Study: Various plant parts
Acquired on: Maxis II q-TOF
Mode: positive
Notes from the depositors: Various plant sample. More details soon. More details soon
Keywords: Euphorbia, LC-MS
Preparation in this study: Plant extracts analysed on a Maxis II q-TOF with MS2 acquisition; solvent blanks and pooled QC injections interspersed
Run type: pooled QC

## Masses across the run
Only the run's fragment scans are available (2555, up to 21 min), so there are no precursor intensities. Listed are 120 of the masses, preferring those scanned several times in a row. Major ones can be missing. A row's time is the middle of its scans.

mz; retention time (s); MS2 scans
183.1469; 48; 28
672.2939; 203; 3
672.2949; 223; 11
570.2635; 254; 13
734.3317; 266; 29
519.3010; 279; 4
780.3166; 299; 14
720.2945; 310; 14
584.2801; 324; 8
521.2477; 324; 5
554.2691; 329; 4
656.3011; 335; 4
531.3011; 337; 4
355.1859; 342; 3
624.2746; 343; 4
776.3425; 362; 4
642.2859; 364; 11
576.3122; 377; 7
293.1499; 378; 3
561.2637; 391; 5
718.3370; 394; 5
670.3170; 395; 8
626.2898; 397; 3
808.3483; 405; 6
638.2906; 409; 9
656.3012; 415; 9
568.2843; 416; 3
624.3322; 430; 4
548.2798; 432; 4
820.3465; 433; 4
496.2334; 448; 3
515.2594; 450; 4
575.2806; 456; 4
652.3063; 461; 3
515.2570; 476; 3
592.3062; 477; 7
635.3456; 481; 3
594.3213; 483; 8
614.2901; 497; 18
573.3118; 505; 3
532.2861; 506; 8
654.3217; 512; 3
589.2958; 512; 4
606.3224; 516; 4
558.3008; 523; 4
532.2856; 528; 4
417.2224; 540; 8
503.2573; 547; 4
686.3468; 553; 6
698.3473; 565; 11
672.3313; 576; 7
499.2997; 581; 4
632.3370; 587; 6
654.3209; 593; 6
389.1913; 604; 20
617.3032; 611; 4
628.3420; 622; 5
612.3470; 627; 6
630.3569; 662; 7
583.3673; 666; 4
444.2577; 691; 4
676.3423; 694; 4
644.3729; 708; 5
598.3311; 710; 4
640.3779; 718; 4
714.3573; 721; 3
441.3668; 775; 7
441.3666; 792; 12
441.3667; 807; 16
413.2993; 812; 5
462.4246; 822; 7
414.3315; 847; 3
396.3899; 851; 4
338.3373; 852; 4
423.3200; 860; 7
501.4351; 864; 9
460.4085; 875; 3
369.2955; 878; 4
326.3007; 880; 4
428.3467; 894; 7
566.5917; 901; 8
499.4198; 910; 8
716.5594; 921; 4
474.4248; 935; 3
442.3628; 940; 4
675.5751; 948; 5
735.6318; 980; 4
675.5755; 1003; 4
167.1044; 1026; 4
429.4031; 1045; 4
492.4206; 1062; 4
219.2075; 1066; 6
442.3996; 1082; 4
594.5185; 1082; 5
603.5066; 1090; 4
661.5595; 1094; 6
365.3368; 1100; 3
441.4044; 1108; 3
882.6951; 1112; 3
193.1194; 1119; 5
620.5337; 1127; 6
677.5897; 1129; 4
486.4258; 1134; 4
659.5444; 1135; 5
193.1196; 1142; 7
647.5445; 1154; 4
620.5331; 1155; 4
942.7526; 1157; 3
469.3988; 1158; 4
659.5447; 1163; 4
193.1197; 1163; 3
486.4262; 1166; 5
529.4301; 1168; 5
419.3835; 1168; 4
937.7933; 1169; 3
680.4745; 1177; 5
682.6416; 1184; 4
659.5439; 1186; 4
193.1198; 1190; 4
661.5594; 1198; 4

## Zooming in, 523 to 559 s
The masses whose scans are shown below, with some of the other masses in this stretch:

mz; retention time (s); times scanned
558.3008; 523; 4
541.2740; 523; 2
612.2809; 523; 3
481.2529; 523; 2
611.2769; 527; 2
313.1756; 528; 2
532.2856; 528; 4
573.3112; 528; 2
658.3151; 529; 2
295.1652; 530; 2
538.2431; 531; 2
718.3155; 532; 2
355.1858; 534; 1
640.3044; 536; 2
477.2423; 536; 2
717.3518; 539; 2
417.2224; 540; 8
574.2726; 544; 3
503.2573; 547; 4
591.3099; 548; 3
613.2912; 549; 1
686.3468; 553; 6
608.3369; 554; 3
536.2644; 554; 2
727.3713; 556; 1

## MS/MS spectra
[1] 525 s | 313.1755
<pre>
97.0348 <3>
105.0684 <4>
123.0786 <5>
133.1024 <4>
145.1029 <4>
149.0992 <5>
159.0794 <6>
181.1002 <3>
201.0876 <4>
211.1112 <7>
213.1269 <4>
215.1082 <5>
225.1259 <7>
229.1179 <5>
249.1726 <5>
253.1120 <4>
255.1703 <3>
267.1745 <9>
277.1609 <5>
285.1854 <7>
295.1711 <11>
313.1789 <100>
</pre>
No confident formula. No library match.

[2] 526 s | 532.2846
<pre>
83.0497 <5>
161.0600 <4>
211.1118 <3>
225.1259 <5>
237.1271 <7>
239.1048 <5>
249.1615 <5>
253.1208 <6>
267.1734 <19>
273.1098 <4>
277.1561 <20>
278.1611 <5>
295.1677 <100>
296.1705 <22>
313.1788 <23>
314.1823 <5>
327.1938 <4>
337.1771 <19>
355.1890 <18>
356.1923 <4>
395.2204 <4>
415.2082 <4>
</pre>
C29H42NO8+; most likely C29H38O8 as [M+NH4]+. No structure assigned. A better scan would help confirm this. Estimated probability 0.87.
Peak assignments: 83.0497 = C5H7O+; 161.0600 = C10H9O2+; 225.1259 = C16H17O+; 237.1271 = C17H17O+; 239.1048 = C16H15O2+; 249.1615 = C19H21+; 253.1208 = C17H17O2+; 267.1734 = C19H23O+; 273.1098 = C16H17O4+; 277.1561 = C20H21O+; 295.1677 = C20H23O2+; 313.1788 = C20H25O3+; 337.1771 = C22H25O3+; 355.1890 = C22H27O4+

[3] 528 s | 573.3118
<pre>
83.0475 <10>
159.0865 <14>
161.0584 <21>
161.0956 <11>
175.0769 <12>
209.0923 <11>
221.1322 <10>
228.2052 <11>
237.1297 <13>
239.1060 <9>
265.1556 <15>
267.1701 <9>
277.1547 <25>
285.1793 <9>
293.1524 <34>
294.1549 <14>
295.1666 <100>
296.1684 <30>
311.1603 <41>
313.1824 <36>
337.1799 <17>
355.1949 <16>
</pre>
Ion formula probably C31H45N2O8+. Another ion of the same compound would help confirm this. Estimated probability 0.76.
Peak assignments: 83.0475 = C5H7O+; 161.0584 = C10H9O2+; 161.0956 = C11H13O+; 175.0769 = C11H11O2+; 209.0923 = C10H13N2O3+; 221.1322 = C17H17+; 237.1297 = C17H17O+; 239.1060 = C16H15O2+; 267.1701 = C14H23N2O3+; 277.1547 = C15H21N2O3+; 285.1793 = C14H25N2O4+; 337.1799 = C22H25O3+

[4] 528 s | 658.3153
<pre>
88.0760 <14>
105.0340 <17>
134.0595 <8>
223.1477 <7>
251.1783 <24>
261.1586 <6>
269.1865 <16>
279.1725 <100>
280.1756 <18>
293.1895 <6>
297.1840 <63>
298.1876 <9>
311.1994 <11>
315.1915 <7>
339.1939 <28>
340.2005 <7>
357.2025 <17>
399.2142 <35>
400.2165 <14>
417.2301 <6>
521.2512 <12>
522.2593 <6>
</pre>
Ion formula probably C35H48NO11+. A better scan would help confirm this. Estimated probability 0.68.
Peak assignments: 105.0340 = C7H5O+; 223.1477 = C17H19+; 251.1783 = C19H23+; 269.1865 = C19H25O+; 279.1725 = C20H23O+; 293.1895 = C21H25O+; 297.1840 = C20H25O2+; 311.1994 = C21H27O2+; 315.1915 = C20H27O3+; 339.1939 = C22H27O3+; 357.2025 = C22H29O4+; 399.2142 = C24H31O5+; 521.2512 = C31H37O7+; 522.2593 = C34H36NO4+

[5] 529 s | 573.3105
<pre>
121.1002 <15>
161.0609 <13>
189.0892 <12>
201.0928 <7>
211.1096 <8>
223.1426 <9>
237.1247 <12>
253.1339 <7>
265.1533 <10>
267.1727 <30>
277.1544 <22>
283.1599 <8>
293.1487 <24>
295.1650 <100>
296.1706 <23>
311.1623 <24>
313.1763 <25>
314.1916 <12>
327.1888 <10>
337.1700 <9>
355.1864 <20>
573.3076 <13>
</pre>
Ion formula probably C31H45N2O8+. Another ion of the same compound would help confirm this. Estimated probability 0.72.
Peak assignments: 121.1002 = C9H13+; 161.0609 = C10H9O2+; 189.0892 = C12H13O2+; 201.0928 = C13H13O2+; 223.1426 = C12H19N2O2+; 253.1339 = C16H17N2O+; 265.1533 = C14H21N2O3+; 277.1544 = C15H21N2O3+; 293.1487 = C15H21N2O4+; 295.1650 = C15H23N2O4+; 314.1916 = C23H24N+; 327.1888 = C16H27N2O5+

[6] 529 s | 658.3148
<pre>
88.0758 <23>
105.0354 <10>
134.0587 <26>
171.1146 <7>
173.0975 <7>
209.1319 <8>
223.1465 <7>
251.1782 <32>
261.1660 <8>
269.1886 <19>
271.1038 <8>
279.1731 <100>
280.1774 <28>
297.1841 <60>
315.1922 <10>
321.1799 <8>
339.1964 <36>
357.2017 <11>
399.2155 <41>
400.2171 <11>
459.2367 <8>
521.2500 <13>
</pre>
Ion formula probably C35H48NO11+. A better scan would help confirm this. Estimated probability 0.76.
Peak assignments: 171.1146 = C13H15+; 173.0975 = C12H13O+; 209.1319 = C16H17+; 223.1465 = C17H19+; 251.1782 = C19H23+; 269.1886 = C19H25O+; 271.1038 = C9H19O9+; 279.1731 = C20H23O+; 297.1841 = C20H25O2+; 315.1922 = C20H27O3+; 339.1964 = C22H27O3+; 357.2017 = C22H29O4+; 399.2155 = C24H31O5+; 459.2367 = C26H35O7+; 521.2500 = C31H37O7+

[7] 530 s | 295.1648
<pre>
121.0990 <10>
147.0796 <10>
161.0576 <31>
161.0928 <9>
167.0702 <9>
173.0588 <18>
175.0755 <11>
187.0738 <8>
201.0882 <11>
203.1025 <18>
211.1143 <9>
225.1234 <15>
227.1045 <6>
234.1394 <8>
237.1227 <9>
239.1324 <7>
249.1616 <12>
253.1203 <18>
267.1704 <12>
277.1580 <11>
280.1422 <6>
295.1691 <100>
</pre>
Losses from the precursor: CO to 267.1704. Formula candidates: C15H23N2O4+ 0.79. If right, neutral C15H22N2O4, [M+H]+. Under C15H23N2O4+: fragment formulas: 267.1704 C14H23N2O3+, 253.1203 C12H17N2O4+, 249.1616 C14H21N2O2+, 237.1227 C12H17N2O3+, 225.1234 C11H17N2O3+, 203.1025 C8H15N2O4+, 187.0738 C12H11O2+, 175.0755 C11H11O2+, 167.0702 C9H11O3+, 161.0928 C6H13N2O3+, 161.0576 C10H9O2+, 147.0796 C10H11O+. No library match.

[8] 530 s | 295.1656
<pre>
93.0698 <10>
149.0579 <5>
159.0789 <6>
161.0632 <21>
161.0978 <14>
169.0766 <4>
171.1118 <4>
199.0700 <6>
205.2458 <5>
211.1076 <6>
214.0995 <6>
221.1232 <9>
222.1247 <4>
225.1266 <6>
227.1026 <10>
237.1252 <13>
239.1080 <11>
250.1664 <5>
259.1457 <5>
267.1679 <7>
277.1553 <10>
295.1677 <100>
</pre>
Ion formula probably C20H23O2+. A better scan would help confirm this.

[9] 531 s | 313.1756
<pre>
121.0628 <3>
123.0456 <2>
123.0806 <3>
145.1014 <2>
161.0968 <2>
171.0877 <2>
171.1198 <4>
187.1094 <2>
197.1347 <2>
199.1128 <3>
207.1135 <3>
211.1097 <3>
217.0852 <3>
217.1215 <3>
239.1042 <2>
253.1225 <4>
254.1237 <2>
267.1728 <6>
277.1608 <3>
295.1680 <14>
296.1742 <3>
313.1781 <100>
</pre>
Ion formula probably C20H25O3+. A better scan would help confirm this. Estimated probability 0.80.
Peak assignments: 121.0628 = C8H9O+; 123.0456 = C7H7O2+; 123.0806 = C8H11O+; 145.1014 = C11H13+; 161.0968 = C11H13O+; 187.1094 = C13H15O+; 199.1128 = C14H15O+; 211.1097 = C15H15O+; 217.0852 = C13H13O3+ loss of C7H12; 217.1215 = C14H17O2+ loss of C6H8O; 239.1042 = C16H15O2+ loss of C4H10O; 253.1225 = C17H17O2+ loss of C3H8O; 267.1728 = C19H23O+ loss of CH2O2; 277.1608 = C20H21O+ loss of 2 H2O; 295.1680 = C20H23O2+ loss of H2O; 313.1781 = C20H25O3+ precursor

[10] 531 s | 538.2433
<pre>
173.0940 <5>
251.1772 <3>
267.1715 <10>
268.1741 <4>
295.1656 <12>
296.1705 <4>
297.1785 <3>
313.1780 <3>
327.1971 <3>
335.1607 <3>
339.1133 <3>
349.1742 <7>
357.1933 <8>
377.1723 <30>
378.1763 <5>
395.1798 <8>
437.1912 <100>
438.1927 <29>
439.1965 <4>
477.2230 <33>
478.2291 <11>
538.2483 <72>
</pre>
Formula candidates: C30H36NO8+ 0.27. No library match.

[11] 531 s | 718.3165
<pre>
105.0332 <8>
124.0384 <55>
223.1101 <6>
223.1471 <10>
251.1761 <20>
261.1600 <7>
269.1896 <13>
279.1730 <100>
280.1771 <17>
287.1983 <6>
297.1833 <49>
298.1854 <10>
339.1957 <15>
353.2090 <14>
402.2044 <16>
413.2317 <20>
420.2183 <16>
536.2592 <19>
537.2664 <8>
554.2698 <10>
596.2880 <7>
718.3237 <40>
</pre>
C40H48NO11+; most likely C40H47NO11 as [M+H]+. No structure assigned. A better scan would help confirm this. Estimated probability 0.76.
Peak assignments: 105.0332 = C7H5O+; 124.0384 = C6H6NO2+; 223.1101 = C16H15O+; 223.1471 = C17H19+; 251.1761 = C19H23+; 269.1896 = C19H25O+; 279.1730 = C20H23O+; 287.1983 = C19H27O2+; 297.1833 = C20H25O2+; 339.1957 = C22H27O3+; 353.2090 = C23H29O3+; 402.2044 = C26H28NO3+; 413.2317 = C25H33O5+; 596.2880 = C33H42NO9+; 718.3237 = C40H48NO11+ precursor

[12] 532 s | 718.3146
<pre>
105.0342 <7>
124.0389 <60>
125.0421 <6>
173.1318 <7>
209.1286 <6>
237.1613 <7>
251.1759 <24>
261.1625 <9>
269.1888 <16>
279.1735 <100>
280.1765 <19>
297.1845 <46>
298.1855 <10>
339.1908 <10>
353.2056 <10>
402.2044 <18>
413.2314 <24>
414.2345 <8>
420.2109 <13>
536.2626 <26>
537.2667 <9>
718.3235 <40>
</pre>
C40H48NO11+; most likely C40H47NO11 as [M+H]+. No structure assigned. A better scan would help confirm this. Estimated probability 0.71.
Peak assignments: 105.0342 = C7H5O+; 124.0389 = C6H6NO2+; 173.1318 = C13H17+; 237.1613 = C18H21+; 261.1625 = C20H21+; 269.1888 = C19H25O+; 279.1735 = C20H23O+; 297.1845 = C20H25O2+; 339.1908 = C22H27O3+; 402.2044 = C26H28NO3+; 413.2314 = C25H33O5+; 718.3235 = C40H48NO11+ precursor

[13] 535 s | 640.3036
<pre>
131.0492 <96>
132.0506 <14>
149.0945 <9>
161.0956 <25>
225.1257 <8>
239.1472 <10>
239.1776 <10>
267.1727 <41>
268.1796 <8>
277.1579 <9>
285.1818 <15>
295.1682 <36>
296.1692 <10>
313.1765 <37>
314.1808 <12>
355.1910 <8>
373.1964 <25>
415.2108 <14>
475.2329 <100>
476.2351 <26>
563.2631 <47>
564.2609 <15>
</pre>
C35H46NO10+; most likely C35H42O10 as [M+NH4]+. No structure assigned. A better scan would help confirm this. Estimated probability 0.86.
Peak assignments: 131.0492 = C9H7O+; 149.0945 = C10H13O+; 161.0956 = C11H13O+; 225.1257 = C16H17O+; 239.1472 = C10H23O6+; 239.1776 = C18H23+; 267.1727 = C19H23O+; 277.1579 = C20H21O+; 285.1818 = C19H25O2+; 295.1682 = C20H23O2+; 313.1765 = C20H25O3+; 355.1910 = C22H27O4+; 373.1964 = C22H29O5+; 415.2108 = C24H31O6+; 475.2329 = C26H35O8+; 563.2631 = C33H39O8+ loss of C2H7NO2; 564.2609 = C32H38NO8+ loss of C3H8O2

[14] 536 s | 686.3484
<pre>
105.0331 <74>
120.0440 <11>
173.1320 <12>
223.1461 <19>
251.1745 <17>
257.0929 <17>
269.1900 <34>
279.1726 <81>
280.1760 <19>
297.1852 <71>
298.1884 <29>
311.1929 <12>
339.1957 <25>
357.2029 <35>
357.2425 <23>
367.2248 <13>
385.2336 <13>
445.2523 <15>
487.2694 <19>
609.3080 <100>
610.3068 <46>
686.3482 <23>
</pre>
Ion formula probably C37H52NO11+. A better scan would help confirm this. Estimated probability 0.71.
Peak assignments: 105.0331 = C7H5O+; 173.1320 = C13H17+; 223.1461 = C17H19+; 257.0929 = C19H13O+; 269.1900 = C19H25O+; 279.1726 = C20H23O+; 297.1852 = C20H25O2+; 339.1957 = C22H27O3+; 357.2029 = C22H29O4+; 357.2425 = C23H33O3+; 367.2248 = C24H31O3+; 385.2336 = C24H33O4+; 487.2694 = C28H39O7+; 609.3080 = C35H45O9+ loss of C2H7NO2; 610.3068 = C34H44NO9+ loss of C3H8O2; 686.3482 = C37H52NO11+ precursor

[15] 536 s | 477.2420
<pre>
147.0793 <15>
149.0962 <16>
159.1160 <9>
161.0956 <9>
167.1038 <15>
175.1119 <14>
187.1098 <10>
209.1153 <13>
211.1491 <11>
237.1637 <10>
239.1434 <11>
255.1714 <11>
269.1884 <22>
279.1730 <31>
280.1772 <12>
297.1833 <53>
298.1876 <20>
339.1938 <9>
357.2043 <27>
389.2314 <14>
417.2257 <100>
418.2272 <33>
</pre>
C26H37O8+; most likely C26H36O8 as [M+H]+. No structure assigned. Estimated probability 0.99.
Peak assignments: 147.0793 = C10H11O+; 149.0962 = C10H13O+; 159.1160 = C12H15+; 161.0956 = C11H13O+; 175.1119 = C12H15O+; 187.1098 = C13H15O+; 209.1153 = C12H17O3+; 211.1491 = C16H19+; 237.1637 = C18H21+; 239.1434 = C17H19O+; 255.1714 = C18H23O+; 269.1884 = C19H25O+; 279.1730 = C20H23O+; 297.1833 = C20H25O2+; 339.1938 = C22H27O3+; 357.2043 = C22H29O4+; 389.2314 = C23H33O5+ loss of C3H4O3; 417.2257 = C24H33O6+ loss of C2H4O2

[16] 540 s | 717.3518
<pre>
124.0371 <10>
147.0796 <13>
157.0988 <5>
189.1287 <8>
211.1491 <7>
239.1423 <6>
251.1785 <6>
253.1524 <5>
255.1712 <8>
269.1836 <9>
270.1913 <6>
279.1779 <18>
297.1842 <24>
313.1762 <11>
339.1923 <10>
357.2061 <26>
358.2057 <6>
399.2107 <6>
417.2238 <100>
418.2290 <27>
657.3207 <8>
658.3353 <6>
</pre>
No confident formula. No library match.

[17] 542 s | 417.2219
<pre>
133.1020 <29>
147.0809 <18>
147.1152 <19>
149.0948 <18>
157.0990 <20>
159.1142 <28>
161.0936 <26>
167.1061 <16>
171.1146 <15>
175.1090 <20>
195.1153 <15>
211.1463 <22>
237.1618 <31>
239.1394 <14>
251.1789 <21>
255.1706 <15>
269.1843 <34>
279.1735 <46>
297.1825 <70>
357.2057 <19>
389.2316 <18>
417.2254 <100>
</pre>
Composition C24H33O6+; not identified further. A better scan would help confirm this. Estimated probability 0.97.
Peak assignments: 133.1020 = C10H13+; 147.0809 = C10H11O+; 147.1152 = C11H15+; 149.0948 = C10H13O+; 157.0990 = C12H13+; 167.1061 = C10H15O2+; 171.1146 = C13H15+; 195.1153 = C15H15+; 211.1463 = C16H19+; 237.1618 = C18H21+; 251.1789 = C19H23+; 279.1735 = C20H23O+; 297.1825 = C20H25O2+; 357.2057 = C22H29O4+ loss of C2H4O2; 389.2316 = C23H33O5+ loss of CO; 417.2254 = C24H33O6+ precursor

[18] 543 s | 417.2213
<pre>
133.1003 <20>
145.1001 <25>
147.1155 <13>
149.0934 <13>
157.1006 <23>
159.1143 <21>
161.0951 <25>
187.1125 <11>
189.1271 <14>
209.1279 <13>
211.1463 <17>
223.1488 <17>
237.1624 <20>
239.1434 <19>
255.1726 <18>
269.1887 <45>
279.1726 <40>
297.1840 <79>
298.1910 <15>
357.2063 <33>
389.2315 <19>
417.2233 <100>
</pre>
No confident formula. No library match.

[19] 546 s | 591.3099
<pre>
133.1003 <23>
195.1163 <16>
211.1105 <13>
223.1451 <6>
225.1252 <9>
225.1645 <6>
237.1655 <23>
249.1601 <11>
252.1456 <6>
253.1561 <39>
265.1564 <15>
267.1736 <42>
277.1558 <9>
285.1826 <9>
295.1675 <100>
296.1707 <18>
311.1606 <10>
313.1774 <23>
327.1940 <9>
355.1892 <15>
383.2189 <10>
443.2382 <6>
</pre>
C32H47O10+; most likely C32H46O10 as [M+H]+. No structure assigned. Estimated probability 0.88.
Peak assignments: 133.1003 = C10H13+; 195.1163 = C15H15+; 211.1105 = C15H15O+; 223.1451 = C17H19+; 225.1252 = C16H17O+; 225.1645 = C17H21+; 237.1655 = C18H21+; 253.1561 = C18H21O+; 265.1564 = C19H21O+; 267.1736 = C19H23O+; 277.1558 = C20H21O+; 285.1826 = C19H25O2+; 295.1675 = C20H23O2+; 311.1606 = C20H23O3+; 313.1774 = C20H25O3+; 327.1940 = C21H27O3+; 355.1892 = C22H27O4+; 383.2189 = C24H31O4+; 443.2382 = C26H35O6+

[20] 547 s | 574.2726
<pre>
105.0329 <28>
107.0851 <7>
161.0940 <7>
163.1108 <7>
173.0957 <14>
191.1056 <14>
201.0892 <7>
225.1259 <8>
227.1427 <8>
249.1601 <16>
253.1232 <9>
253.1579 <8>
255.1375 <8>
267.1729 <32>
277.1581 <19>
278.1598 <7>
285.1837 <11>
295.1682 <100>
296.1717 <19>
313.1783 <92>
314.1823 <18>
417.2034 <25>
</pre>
Tentatively Ingenol 3,20-dibenzoate, CC1=CC23C(=O)C(C=C(COC(=O)c4ccccc4)C(O)C2(O)C1OC(=O)c1ccccc1)C1C(CC3C)C1(C)C or a related isomer (C34H36O7, [M+NH4]+). Estimated probability 0.50.
Ranked candidates for C34H36O7 [M+NH4]+: Ingenol 3,20-dibenzoate, CC1=CC23C(=O)C(C=C(COC(=O)c4ccccc4)C(O)C2(O)C1OC(=O)c1ccccc1)C1C(CC3C)C1(C)C: 0.11; something else: 0.89
Peak assignments: 105.0329 = C7H5O+; 107.0851 = C8H11+; 161.0940 = C11H13O+; 163.1108 = C11H15O+; 173.0957 = C12H13O+; 191.1056 = C12H15O2+; 201.0892 = C13H13O2+; 225.1259 = C16H17O+; 227.1427 = C16H19O+; 253.1232 = C17H17O2+; 253.1579 = C18H21O+; 255.1375 = C17H19O2+; 267.1729 = C19H23O+; 277.1581 = C20H21O+; 285.1837 = C19H25O2+; 295.1682 = C20H23O2+; 313.1783 = C20H25O3+; 417.2034 = C27H29O4+

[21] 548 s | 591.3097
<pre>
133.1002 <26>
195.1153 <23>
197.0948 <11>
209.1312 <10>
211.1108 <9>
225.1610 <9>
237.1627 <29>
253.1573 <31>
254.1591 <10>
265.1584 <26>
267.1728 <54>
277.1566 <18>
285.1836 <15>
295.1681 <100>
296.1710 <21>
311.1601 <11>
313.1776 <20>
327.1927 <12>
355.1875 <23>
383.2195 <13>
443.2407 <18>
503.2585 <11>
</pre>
C32H47O10+; most likely C32H46O10 as [M+H]+. No structure assigned. Estimated probability 0.88.
Peak assignments: 133.1002 = C10H13+; 195.1153 = C15H15+; 197.0948 = C14H13O+; 209.1312 = C16H17+; 211.1108 = C15H15O+; 225.1610 = C17H21+; 237.1627 = C18H21+; 253.1573 = C18H21O+; 265.1584 = C19H21O+; 267.1728 = C19H23O+; 277.1566 = C20H21O+; 285.1836 = C19H25O2+; 295.1681 = C20H23O2+; 311.1601 = C20H23O3+; 313.1776 = C20H25O3+; 327.1927 = C21H27O3+; 355.1875 = C22H27O4+; 383.2195 = C24H31O4+; 443.2407 = C26H35O6+; 503.2585 = C28H39O8+ loss of C4H8O2

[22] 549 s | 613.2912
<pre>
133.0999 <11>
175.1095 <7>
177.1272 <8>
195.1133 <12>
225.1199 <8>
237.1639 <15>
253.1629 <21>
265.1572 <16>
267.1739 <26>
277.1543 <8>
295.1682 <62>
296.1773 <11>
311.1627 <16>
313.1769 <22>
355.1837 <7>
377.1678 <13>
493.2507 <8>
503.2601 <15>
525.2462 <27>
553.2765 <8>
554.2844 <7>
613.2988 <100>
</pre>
Appears at about the same time as scan 19, and together they fit one molecule, C32H46O10, as [M+H]+ there and [M+Na]+ here. So this ion is probably C32H46NaO10+.
Peak assignments: 177.1272 = C12H17O+; 237.1639 = C18H21+; 253.1629 = C11H25O6+; 277.1543 = C18H22NaO+; 355.1837 = C20H28NaO4+; 377.1678 = C22H26NaO4+; 493.2507 = C28H38NaO6+; 553.2765 = C30H42NaO8+ loss of C2H4O2; 613.2988 = C32H46NaO10+ precursor

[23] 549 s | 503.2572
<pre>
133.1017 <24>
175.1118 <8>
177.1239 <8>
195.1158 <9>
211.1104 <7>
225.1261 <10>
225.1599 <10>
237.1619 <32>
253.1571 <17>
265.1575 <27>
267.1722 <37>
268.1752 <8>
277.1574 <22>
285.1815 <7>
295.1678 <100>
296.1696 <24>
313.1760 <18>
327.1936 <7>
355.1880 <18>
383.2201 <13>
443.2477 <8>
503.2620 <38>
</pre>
Composition C28H39O8+; not identified further. Estimated probability 0.97.
Peak assignments: 133.1017 = C10H13+; 175.1118 = C12H15O+; 195.1158 = C15H15+; 211.1104 = C15H15O+; 225.1261 = C16H17O+; 237.1619 = C18H21+; 253.1571 = C18H21O+; 265.1575 = C19H21O+; 267.1722 = C19H23O+; 277.1574 = C20H21O+; 285.1815 = C19H25O2+; 295.1678 = C20H23O2+; 313.1760 = C20H25O3+; 327.1936 = C21H27O3+; 355.1880 = C22H27O4+; 383.2201 = C24H31O4+; 503.2620 = C28H39O8+ precursor

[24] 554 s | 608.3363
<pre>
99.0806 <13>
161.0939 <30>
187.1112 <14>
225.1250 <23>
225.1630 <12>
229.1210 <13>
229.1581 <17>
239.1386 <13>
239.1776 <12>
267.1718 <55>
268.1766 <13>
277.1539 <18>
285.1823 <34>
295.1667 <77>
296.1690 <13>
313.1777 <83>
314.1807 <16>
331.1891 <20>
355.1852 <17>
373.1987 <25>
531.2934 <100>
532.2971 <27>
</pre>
C32H50NO10+; most likely C32H46O10 as [M+NH4]+. No structure assigned. Estimated probability 1.00.
Peak assignments: 99.0806 = C6H11O+; 161.0939 = C11H13O+; 187.1112 = C13H15O+; 225.1250 = C16H17O+; 225.1630 = C17H21+; 229.1210 = C15H17O2+; 229.1581 = C16H21O+; 239.1776 = C18H23+; 267.1718 = C19H23O+; 285.1823 = C19H25O2+; 295.1667 = C20H23O2+; 313.1777 = C20H25O3+; 331.1891 = C20H27O4+; 373.1987 = C22H29O5+; 531.2934 = C30H43O8+ loss of C2H7NO2

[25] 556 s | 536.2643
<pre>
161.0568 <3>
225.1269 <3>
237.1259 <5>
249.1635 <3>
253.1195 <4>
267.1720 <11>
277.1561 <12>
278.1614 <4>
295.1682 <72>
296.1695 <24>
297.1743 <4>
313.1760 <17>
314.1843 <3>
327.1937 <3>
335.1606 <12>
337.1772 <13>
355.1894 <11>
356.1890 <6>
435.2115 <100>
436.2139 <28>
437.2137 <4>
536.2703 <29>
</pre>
Ion formula probably C31H38NO7+. Estimated probability 0.59.
Peak assignments: 237.1259 = C17H17O+; 253.1195 = C17H17O2+; 267.1720 = C19H23O+; 277.1561 = C20H21O+; 295.1682 = C20H23O2+; 313.1760 = C20H25O3+; 335.1606 = C22H23O3+; 337.1772 = C22H25O3+; 355.1894 = C22H27O4+; 356.1890 = C21H26NO4+; 435.2115 = C27H31O5+

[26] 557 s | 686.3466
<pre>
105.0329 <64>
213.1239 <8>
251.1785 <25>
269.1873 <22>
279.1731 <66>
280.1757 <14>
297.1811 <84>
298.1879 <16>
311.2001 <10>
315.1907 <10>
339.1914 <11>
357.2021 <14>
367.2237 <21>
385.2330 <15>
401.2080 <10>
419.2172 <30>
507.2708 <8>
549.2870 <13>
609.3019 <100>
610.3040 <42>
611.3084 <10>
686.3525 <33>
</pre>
Composition C37H52NO11+; not identified further. Estimated probability 0.98.
Peak assignments: 105.0329 = C7H5O+; 251.1785 = C19H23+; 269.1873 = C19H25O+; 279.1731 = C20H23O+; 297.1811 = C20H25O2+; 298.1879 = C12H28NO7+; 311.2001 = C21H27O2+; 339.1914 = C22H27O3+; 357.2021 = C22H29O4+; 367.2237 = C24H31O3+; 385.2330 = C24H33O4+; 401.2080 = C27H29O3+; 419.2172 = C27H31O4+; 507.2708 = C31H39O6+; 549.2870 = C33H41O7+; 609.3019 = C35H45O9+ loss of C2H7NO2; 686.3525 = C37H52NO11+ precursor

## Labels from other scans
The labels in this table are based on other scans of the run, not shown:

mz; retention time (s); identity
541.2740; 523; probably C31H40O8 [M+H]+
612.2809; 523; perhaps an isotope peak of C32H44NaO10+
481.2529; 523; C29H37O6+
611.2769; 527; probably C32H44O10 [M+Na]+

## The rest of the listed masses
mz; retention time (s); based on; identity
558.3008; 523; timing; probably [M+NH4]+ of the molecule that gives 541.2740 (C31H40O8)
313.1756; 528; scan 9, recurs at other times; tentatively C20H25O3+ (perhaps background, or a peak's tail)
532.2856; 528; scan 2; probably C29H38O8 [M+NH4]+
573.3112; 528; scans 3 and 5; tentatively C31H45N2O8+
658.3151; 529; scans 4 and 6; tentatively C35H48NO11+
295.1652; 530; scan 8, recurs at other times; tentatively C20H23O2+ (perhaps background, or a peak's tail)
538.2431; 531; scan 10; unknown
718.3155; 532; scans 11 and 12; probably C40H47NO11 [M+H]+
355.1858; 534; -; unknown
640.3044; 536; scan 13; probably C35H42O10 [M+NH4]+
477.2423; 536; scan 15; probably C26H36O8 [M+H]+
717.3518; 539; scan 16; unknown
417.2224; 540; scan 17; probably C24H33O6+
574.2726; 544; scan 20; tentatively Ingenol 3,20-dibenzoate or an isomer, C34H36O7 [M+NH4]+
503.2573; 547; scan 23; C28H39O8+
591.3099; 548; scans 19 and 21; probably C32H46O10 [M+H]+
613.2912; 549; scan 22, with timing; probably [M+Na]+ of the molecule that gives 591.3099 (C32H46O10)
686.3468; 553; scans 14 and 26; tentatively C37H52NO11+
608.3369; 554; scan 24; probably C32H46O10 [M+NH4]+
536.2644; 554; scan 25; tentatively C31H38NO7+
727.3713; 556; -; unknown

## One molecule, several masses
- At 523 s, 2 masses probably come from one molecule, C31H40O8: 541.2740 [M+H]+ and 558.3008 [M+NH4]+.
- At 548 s, 2 masses probably come from one molecule, C32H46O10: 591.3099 [M+H]+ and 613.2912 [M+Na]+.